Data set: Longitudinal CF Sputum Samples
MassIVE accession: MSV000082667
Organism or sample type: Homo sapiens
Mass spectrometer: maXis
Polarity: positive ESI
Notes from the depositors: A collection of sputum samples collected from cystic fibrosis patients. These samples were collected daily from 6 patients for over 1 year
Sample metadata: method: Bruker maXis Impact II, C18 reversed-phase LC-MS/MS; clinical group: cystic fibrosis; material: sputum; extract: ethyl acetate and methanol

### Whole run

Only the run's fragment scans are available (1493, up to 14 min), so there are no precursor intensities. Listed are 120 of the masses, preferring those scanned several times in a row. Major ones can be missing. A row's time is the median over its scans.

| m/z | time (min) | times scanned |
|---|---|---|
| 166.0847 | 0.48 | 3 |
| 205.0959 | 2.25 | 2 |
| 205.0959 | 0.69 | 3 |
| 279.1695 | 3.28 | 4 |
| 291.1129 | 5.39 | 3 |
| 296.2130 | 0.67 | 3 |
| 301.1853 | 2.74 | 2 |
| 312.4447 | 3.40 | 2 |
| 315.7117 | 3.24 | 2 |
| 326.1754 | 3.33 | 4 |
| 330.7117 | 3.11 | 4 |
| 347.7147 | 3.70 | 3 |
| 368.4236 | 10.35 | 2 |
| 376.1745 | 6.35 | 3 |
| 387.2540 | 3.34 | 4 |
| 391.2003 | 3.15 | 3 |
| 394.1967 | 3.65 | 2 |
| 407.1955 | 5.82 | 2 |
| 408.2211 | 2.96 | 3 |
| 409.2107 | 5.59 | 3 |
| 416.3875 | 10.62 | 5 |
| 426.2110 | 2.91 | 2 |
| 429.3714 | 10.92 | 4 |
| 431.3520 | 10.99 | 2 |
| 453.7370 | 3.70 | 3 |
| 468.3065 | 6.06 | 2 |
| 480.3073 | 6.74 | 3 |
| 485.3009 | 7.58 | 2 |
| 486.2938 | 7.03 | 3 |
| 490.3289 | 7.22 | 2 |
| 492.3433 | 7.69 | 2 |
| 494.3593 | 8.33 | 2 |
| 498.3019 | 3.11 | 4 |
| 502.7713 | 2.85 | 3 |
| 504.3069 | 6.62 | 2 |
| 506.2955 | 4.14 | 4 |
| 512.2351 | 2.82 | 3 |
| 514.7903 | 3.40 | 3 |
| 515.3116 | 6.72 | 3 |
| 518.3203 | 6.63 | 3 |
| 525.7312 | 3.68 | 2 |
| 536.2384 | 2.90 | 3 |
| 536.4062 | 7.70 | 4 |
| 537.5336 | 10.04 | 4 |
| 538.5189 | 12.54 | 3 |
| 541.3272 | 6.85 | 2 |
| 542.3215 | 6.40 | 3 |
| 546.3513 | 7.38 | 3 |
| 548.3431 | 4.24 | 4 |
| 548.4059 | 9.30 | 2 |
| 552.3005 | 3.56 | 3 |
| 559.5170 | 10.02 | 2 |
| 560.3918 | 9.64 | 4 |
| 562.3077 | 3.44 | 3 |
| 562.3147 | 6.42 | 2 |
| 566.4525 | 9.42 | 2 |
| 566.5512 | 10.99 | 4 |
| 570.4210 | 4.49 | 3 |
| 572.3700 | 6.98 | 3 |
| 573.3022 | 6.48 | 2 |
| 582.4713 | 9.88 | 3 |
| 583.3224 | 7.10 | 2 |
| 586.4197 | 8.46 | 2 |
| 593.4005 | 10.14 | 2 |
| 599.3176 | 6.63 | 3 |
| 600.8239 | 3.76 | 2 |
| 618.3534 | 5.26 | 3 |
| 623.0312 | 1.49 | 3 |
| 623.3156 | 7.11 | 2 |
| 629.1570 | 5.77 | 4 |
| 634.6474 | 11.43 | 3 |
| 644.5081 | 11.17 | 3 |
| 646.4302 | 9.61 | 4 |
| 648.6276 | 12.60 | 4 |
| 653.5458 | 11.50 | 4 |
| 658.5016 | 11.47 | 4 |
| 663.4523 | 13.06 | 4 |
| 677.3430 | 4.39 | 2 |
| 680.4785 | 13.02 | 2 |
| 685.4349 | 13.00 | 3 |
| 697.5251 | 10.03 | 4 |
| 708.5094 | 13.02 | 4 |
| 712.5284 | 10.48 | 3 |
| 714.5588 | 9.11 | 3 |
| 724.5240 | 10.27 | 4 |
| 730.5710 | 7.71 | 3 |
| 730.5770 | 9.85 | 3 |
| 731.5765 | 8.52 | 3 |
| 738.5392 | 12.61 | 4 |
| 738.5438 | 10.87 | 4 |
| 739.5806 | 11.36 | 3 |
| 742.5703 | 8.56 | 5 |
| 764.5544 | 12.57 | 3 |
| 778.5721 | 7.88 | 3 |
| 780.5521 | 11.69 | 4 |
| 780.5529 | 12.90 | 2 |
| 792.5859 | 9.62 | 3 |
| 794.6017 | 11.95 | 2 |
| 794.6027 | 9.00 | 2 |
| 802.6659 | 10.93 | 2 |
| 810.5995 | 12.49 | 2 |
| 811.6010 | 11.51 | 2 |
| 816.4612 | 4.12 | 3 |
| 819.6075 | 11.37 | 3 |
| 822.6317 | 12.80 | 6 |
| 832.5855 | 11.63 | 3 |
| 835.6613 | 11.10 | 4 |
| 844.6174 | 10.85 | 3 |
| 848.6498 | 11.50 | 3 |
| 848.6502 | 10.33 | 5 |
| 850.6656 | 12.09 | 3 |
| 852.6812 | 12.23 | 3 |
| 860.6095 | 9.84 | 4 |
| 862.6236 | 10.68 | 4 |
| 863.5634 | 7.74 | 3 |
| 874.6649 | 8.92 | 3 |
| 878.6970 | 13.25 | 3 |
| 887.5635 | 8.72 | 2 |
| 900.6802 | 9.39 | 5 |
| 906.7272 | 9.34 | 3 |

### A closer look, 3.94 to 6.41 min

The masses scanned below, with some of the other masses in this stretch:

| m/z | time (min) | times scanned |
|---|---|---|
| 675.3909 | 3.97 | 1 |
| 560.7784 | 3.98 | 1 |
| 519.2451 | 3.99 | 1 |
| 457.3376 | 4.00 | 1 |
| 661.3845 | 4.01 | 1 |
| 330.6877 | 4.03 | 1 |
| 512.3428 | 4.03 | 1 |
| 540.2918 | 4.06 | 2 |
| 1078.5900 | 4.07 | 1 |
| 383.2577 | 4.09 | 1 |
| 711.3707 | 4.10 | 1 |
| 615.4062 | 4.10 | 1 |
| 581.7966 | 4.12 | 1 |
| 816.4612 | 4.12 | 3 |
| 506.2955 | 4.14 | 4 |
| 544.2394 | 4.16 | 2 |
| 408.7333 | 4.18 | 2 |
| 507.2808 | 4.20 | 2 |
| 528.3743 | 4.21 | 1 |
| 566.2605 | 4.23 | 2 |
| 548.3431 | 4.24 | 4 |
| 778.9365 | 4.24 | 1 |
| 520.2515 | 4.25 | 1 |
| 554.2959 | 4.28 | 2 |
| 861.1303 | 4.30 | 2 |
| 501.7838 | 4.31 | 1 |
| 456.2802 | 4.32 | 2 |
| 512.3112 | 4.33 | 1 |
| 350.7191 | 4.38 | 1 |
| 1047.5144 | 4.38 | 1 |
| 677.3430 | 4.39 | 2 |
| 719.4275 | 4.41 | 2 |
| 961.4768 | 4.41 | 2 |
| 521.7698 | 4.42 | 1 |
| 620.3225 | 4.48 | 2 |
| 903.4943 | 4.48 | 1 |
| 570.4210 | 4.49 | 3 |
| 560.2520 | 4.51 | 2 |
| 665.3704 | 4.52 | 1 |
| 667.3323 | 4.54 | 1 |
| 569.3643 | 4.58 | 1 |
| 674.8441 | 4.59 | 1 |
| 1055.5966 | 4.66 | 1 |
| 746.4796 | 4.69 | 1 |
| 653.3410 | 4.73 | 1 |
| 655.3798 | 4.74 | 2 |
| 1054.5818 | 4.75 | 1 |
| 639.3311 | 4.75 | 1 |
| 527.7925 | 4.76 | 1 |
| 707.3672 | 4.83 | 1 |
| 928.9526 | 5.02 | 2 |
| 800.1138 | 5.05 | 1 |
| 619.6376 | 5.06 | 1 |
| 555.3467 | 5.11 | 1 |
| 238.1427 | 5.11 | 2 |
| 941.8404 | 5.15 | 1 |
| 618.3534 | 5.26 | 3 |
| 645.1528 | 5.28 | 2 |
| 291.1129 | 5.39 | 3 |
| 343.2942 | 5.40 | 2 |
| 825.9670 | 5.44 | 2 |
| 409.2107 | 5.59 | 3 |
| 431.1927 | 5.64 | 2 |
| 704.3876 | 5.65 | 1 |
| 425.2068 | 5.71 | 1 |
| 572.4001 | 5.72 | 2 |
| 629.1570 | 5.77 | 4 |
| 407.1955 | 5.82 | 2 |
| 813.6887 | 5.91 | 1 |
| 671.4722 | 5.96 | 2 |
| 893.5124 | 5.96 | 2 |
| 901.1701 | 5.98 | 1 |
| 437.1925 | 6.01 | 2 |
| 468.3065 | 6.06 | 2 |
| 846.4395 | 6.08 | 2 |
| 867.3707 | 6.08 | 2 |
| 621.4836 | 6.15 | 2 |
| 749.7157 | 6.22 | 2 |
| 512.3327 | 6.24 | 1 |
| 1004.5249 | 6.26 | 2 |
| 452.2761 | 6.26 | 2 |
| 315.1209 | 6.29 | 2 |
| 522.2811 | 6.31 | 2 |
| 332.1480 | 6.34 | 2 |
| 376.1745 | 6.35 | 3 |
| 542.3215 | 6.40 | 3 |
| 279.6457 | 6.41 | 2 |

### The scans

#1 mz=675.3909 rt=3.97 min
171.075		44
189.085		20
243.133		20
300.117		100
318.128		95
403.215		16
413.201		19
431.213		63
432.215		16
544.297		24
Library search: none. Formula: undetermined.

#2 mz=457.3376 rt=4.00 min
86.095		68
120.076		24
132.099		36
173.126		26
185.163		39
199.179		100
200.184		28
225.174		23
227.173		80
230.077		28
Best ion formula, uncertain: C23H45N4O5+. This scan alone may not settle the call.

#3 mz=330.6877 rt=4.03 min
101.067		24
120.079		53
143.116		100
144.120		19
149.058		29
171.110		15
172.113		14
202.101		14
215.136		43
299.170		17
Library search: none. Formula: undetermined.

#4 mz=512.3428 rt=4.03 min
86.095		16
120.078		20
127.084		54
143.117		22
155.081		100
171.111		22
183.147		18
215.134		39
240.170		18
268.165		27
C25H46N5O6+; most likely C25H45N5O6 as [M+H]+. No structure assigned.

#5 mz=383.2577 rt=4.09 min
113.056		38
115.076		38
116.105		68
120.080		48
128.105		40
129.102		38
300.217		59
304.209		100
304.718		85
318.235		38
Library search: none. Formula: undetermined. Low-mass fragments fit 129.102 C6H13N2O+, 120.080 C8H10N+. Possible markers: 120.080 (phenylalanine immonium).

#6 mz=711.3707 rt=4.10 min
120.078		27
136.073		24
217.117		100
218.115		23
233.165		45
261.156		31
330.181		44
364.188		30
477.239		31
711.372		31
C36H51N6O9+; most likely C36H50N6O9 as [M+H]+. No structure assigned. This scan alone may not settle the call.

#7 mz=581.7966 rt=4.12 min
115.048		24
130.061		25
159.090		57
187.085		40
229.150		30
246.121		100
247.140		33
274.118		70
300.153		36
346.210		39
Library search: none. Formula: undetermined. Low-mass fragments fit 159.090 C10H11N2+, 115.048 C4H7N2O2+. Possible markers: 159.090 (tryptophan immonium).

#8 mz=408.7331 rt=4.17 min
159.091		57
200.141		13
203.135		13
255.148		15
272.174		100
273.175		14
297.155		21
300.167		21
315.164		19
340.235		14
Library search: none. Formula: undetermined.

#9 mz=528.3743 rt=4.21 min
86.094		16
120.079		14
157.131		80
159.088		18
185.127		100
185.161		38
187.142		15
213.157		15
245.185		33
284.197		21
Best ion formula, uncertain: C26H50N5O6+. This scan alone may not settle the call.
Candidates for C26H49N5O6 [M+H]+, with the chance of each: CC(C)CC(N)C(=O)NC(C(=O)NC(C)C(=O)NC(CC(C)C)C(=O)NC(CC(C)C)C(=O)O)C(C)C (7%) | CCC(C)C(NC(=O)C(NC(=O)C(CC(C)C)NC(=O)C(N)CC(C)C)C(C)C)C(=O)NC(C)C(=O)O (3%) | CCC(C)C(N)C(=O)NC(C(=O)NC(C)C(=O)NC(CC(C)C)C(=O)NC(C(=O)O)C(C)CC)C(C)C (in silico) (3%) | none of these (87%)

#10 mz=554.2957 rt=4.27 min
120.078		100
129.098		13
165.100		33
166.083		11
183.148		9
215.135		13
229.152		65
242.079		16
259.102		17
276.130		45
C29H40N5O6+; most likely C29H39N5O6 as [M+H]+. No structure assigned. Likely class: Polypeptides. This scan alone may not settle the call.
Candidates for C29H39N5O6 [M+H]+, with the chance of each: CC(C)CC(NC(=O)C(CCC(N)=O)NC(=O)C(N)Cc1ccccc1)C(=O)NC(Cc1ccccc1)C(=O)O (in silico) (14%) | CCC(C)C(NC(=O)C(CCC(N)=O)NC(=O)C(N)Cc1ccccc1)C(=O)NC(Cc1ccccc1)C(=O)O (in silico) (5%) | none of these (81%)

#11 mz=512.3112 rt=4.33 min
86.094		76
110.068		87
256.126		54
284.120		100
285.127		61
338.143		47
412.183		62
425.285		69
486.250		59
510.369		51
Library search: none. Formula: undetermined.

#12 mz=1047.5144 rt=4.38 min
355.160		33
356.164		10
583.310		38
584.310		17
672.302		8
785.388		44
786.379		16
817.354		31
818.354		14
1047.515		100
Best ion formula, uncertain: C60H75N2O14+. This ion alone may not settle the call.

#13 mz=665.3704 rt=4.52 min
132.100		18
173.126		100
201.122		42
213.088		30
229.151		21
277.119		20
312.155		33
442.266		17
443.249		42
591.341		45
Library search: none. Formula: undetermined.

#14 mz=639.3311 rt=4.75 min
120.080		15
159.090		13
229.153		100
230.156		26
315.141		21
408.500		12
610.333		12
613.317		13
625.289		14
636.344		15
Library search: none. Formula: undetermined. Low-mass fragments fit 159.090 C10H11N2+, 120.080 C8H10N+.

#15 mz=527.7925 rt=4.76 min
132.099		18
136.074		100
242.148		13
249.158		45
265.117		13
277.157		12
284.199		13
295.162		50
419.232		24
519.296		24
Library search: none. Formula: undetermined.

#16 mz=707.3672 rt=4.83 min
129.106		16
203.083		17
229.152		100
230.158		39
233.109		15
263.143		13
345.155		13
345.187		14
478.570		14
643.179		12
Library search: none. Formula: undetermined.

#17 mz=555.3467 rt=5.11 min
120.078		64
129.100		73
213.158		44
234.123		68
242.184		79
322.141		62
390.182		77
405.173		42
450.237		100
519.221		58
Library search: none. Formula: undetermined.

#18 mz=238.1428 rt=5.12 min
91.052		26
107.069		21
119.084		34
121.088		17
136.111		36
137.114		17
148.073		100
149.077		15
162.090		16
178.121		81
C13H20NO3+; most likely C13H19NO3 as [M+H]+. No structure assigned.

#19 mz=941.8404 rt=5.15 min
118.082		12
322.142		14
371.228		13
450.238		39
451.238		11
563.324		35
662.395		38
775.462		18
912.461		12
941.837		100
Best ion formula, uncertain: C60H110NO6+. The selected precursor is its M+1 isotope peak.

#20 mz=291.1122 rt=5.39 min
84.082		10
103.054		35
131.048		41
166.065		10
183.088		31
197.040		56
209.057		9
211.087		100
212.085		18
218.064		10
Fragments: 209.057 C14H9O2+, 166.065 C12H8N+, 131.048 C9H7O+, 103.054 C8H7+. Best ion formula, uncertain: C18H15N2O2+.

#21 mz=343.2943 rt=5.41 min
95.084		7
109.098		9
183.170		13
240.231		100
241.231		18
Best ion formula, uncertain: C19H39N2O3+. This scan alone may not settle the call.

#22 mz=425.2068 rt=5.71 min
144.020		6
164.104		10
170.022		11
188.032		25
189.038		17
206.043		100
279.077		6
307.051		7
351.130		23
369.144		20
Best ion formula, uncertain: C24H29N2O5+.

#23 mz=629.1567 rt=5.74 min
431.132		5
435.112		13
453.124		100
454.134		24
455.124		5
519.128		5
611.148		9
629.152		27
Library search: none. Tentative formulas, best first: C29H29N2O14+, score 0.28. Precursor loses C6H8O6 to 453.124.

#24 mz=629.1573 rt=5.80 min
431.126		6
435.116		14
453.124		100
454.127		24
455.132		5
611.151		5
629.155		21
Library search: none. Tentative formulas, best first: C29H29N2O14+, score 0.15. Precursor loses C6H8O6 to 453.124.

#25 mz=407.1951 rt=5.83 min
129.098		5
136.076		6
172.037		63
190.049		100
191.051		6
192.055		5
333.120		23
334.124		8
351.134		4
Assigned product ions: 333.120 C20H17N2O3+, 190.049 C10H8NO3+, 172.037 C10H6NO2+. Best ion formula, uncertain: C24H27N2O4+.

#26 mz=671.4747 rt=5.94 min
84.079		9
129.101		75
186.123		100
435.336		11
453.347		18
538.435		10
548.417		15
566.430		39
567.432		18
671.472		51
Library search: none. Tentative formulas, best first: C43H63N2O4+, score 0.48.

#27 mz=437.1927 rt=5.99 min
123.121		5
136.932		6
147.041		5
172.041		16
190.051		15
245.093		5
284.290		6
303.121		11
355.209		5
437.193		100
Best ion formula, uncertain: C24H30NaO6+. This scan alone may not settle the call.

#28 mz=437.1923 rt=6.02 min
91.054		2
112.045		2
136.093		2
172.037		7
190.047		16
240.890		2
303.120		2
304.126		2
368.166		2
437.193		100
Best ion formula, uncertain: C24H30NaO6+. This scan alone may not settle the call.

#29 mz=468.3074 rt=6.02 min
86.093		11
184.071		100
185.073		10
Composition C22H47NO7P+; not identified further. This scan alone may not settle the call.

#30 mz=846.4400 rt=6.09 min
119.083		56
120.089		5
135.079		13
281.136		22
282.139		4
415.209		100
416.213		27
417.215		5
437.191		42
Tentatively Austinoneol, C=C1C2(C)CC3=C(C)C4(C=CC(=O)OC4(C)C)CCC3(C)C1(C(=O)OC)C(=O)C2O or a related isomer (C24H30O6, [2M+NH4]+). This ion alone may not settle the call.

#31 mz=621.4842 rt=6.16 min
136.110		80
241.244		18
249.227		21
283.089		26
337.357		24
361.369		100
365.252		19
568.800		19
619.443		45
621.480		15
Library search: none. Formula: undetermined.

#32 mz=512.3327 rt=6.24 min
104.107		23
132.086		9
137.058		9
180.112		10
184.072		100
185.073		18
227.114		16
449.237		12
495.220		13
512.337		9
Assigned product ions: 184.072 C5H15NO4P+, 137.058 C8H9O2+, 104.107 C5H14NO+. C24H51NO8P+; most likely C24H50NO8P as [M+H]+. No structure assigned.

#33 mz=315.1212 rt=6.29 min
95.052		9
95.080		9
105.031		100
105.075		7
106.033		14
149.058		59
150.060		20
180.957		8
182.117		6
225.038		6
[M+H]+ of C18H18O5, probably Diethylene glycol dibenzoate, O=C(OCCOCCOC(=O)c1ccccc1)c1ccccc1. Some main peaks are unassigned, so the spectrum may be mixed.

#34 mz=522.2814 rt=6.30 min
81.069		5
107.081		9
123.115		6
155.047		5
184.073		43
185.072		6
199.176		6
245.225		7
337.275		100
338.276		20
Composition C24H45NO9P+; not identified further. This scan alone may not settle the call.

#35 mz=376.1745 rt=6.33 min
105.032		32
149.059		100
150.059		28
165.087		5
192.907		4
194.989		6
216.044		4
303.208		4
[M+NH4]+ of C20H22O6, probably Triethylene glycol dibenzoate, O=C(OCCOCCOCCOC(=O)c1ccccc1)c1ccccc1. This scan alone may not settle the call.
Candidates for C20H22O6 [M+NH4]+, with the chance of each: Triethylene glycol dibenzoate, O=C(OCCOCCOCCOC(=O)c1ccccc1)c1ccccc1 (86%) | none of these (14%)

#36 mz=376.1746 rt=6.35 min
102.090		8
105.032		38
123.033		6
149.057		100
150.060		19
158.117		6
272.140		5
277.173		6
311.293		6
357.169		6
Composition C20H26NO6+; not identified further. This scan alone may not settle the call. Some main peaks are unassigned, so the spectrum may be mixed.

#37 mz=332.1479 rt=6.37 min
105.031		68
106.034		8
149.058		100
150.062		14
Elutes with scan 33, and the two masses fit one molecule, C18H18O5, as [M+H]+ there and [M+NH4]+ here. Best structure, with high confidence: Diethylene glycol dibenzoate, O=C(OCCOCCOC(=O)c1ccccc1)c1ccccc1 (C18H18O5, [M+NH4]+). Likely class: Benzene and substituted derivatives. This scan alone may not settle the call.
Candidates for C18H18O5 [M+NH4]+, with the chance of each: Diethylene glycol dibenzoate, O=C(OCCOCCOC(=O)c1ccccc1)c1ccccc1 (91%) | none of these (9%)

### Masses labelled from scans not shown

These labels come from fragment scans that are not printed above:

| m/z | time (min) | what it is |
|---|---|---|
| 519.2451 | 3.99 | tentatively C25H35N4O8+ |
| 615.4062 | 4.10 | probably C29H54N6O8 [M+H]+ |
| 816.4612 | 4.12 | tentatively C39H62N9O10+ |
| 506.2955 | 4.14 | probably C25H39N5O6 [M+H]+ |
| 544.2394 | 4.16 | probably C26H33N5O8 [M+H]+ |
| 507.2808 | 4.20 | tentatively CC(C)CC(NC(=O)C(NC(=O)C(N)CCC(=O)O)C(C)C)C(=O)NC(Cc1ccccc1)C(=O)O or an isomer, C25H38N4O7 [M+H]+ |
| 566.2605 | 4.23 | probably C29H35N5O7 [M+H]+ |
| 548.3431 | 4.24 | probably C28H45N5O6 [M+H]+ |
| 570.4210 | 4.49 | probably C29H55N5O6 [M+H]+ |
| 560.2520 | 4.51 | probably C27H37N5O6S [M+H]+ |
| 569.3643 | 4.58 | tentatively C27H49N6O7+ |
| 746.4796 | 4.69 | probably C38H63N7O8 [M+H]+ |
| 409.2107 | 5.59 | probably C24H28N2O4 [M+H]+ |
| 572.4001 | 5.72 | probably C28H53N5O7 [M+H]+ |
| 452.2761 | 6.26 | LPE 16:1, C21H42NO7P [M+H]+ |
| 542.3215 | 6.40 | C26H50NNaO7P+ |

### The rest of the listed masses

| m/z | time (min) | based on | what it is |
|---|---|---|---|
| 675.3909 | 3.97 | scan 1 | unknown |
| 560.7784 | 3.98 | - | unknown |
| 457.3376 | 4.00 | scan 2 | tentatively C23H45N4O5+ |
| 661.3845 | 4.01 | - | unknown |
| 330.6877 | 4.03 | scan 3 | unknown |
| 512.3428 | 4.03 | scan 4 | probably C25H45N5O6 [M+H]+ |
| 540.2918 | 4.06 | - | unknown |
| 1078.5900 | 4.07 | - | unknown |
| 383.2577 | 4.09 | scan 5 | unknown |
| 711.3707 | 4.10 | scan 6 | probably C36H50N6O9 [M+H]+ |
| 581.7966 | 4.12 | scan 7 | unknown |
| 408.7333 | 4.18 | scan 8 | unknown |
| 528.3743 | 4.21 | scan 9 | tentatively C26H50N5O6+ |
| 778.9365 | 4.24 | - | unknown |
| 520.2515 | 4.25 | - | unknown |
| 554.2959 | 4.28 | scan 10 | probably C29H39N5O6 [M+H]+ |
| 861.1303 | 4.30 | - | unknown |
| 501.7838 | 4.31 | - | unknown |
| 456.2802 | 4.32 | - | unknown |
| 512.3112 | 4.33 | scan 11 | unknown |
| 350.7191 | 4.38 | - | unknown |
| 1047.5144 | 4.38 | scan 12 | tentatively C60H75N2O14+ |
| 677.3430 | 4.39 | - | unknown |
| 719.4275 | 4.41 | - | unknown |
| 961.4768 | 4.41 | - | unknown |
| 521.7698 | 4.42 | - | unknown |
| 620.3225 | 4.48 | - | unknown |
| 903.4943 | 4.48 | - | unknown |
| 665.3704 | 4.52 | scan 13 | unknown |
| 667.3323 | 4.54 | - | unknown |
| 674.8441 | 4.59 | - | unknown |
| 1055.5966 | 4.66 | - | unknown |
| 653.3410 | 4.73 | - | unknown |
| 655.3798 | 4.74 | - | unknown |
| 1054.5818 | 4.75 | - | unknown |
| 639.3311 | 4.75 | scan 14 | unknown |
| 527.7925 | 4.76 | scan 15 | unknown |
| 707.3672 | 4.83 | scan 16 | unknown |
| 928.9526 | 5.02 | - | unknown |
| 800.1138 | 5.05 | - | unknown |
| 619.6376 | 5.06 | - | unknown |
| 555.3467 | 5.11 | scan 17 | unknown |
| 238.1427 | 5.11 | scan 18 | probably C13H19NO3 [M+H]+ |
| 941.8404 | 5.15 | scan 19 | perhaps an isotope peak of C60H110NO6+ |
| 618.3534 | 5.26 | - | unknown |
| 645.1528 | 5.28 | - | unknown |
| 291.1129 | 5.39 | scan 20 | tentatively C18H15N2O2+ |
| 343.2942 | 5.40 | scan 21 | tentatively C19H39N2O3+ |
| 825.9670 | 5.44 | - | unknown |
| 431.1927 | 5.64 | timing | probably [M+Na]+ of the molecule that gives 409.2107 (C24H28N2O4) |
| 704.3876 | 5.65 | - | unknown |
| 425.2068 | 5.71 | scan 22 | tentatively C24H29N2O5+ |
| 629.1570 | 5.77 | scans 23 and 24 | unknown |
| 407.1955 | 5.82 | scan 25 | tentatively C24H27N2O4+ |
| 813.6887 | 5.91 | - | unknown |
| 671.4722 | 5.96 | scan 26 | unknown |
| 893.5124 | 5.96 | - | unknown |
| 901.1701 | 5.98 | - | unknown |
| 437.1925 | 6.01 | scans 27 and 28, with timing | probably [M+Na]+ of the molecule that gives 846.4395 (tentatively Austinoneol or an isomer) |
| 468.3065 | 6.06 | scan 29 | probably C22H47NO7P+ |
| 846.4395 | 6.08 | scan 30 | tentatively Austinoneol or an isomer, C24H30O6 [2M+NH4]+ |
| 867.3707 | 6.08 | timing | probably [2M+K]+ of the molecule that gives 846.4395 (tentatively Austinoneol or an isomer) |
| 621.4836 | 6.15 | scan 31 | unknown |
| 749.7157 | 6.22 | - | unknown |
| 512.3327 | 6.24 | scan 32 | probably C24H50NO8P [M+H]+ |
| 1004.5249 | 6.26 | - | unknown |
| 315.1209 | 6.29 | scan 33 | likely Diethylene glycol dibenzoate, C18H18O5 [M+H]+ (the spectrum may be mixed), usually a lab contaminant |
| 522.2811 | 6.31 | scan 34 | probably C24H45NO9P+ |
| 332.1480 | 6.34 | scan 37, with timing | probably [M+NH4]+ of the molecule that gives 315.1209 (likely Diethylene glycol dibenzoate), usually a lab contaminant |
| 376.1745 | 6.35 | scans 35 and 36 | likely Triethylene glycol dibenzoate, C20H22O6 [M+NH4]+, usually a lab contaminant |
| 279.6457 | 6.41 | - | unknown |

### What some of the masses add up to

- At 5.59 min, 2 masses probably come from one molecule, C24H28N2O4: 409.2107 [M+H]+ and 431.1927 [M+Na]+.
- At 6.08 min, 3 masses probably come from one molecule, tentatively Austinoneol or an isomer (C24H30O6): 846.4395 [2M+NH4]+, 437.1925 [M+Na]+ and 867.3707 [2M+K]+.
- At 6.29 min, 2 masses probably come from one molecule, likely Diethylene glycol dibenzoate (C18H18O5), usually a lab contaminant: 315.1209 [M+H]+ and 332.1480 [M+NH4]+.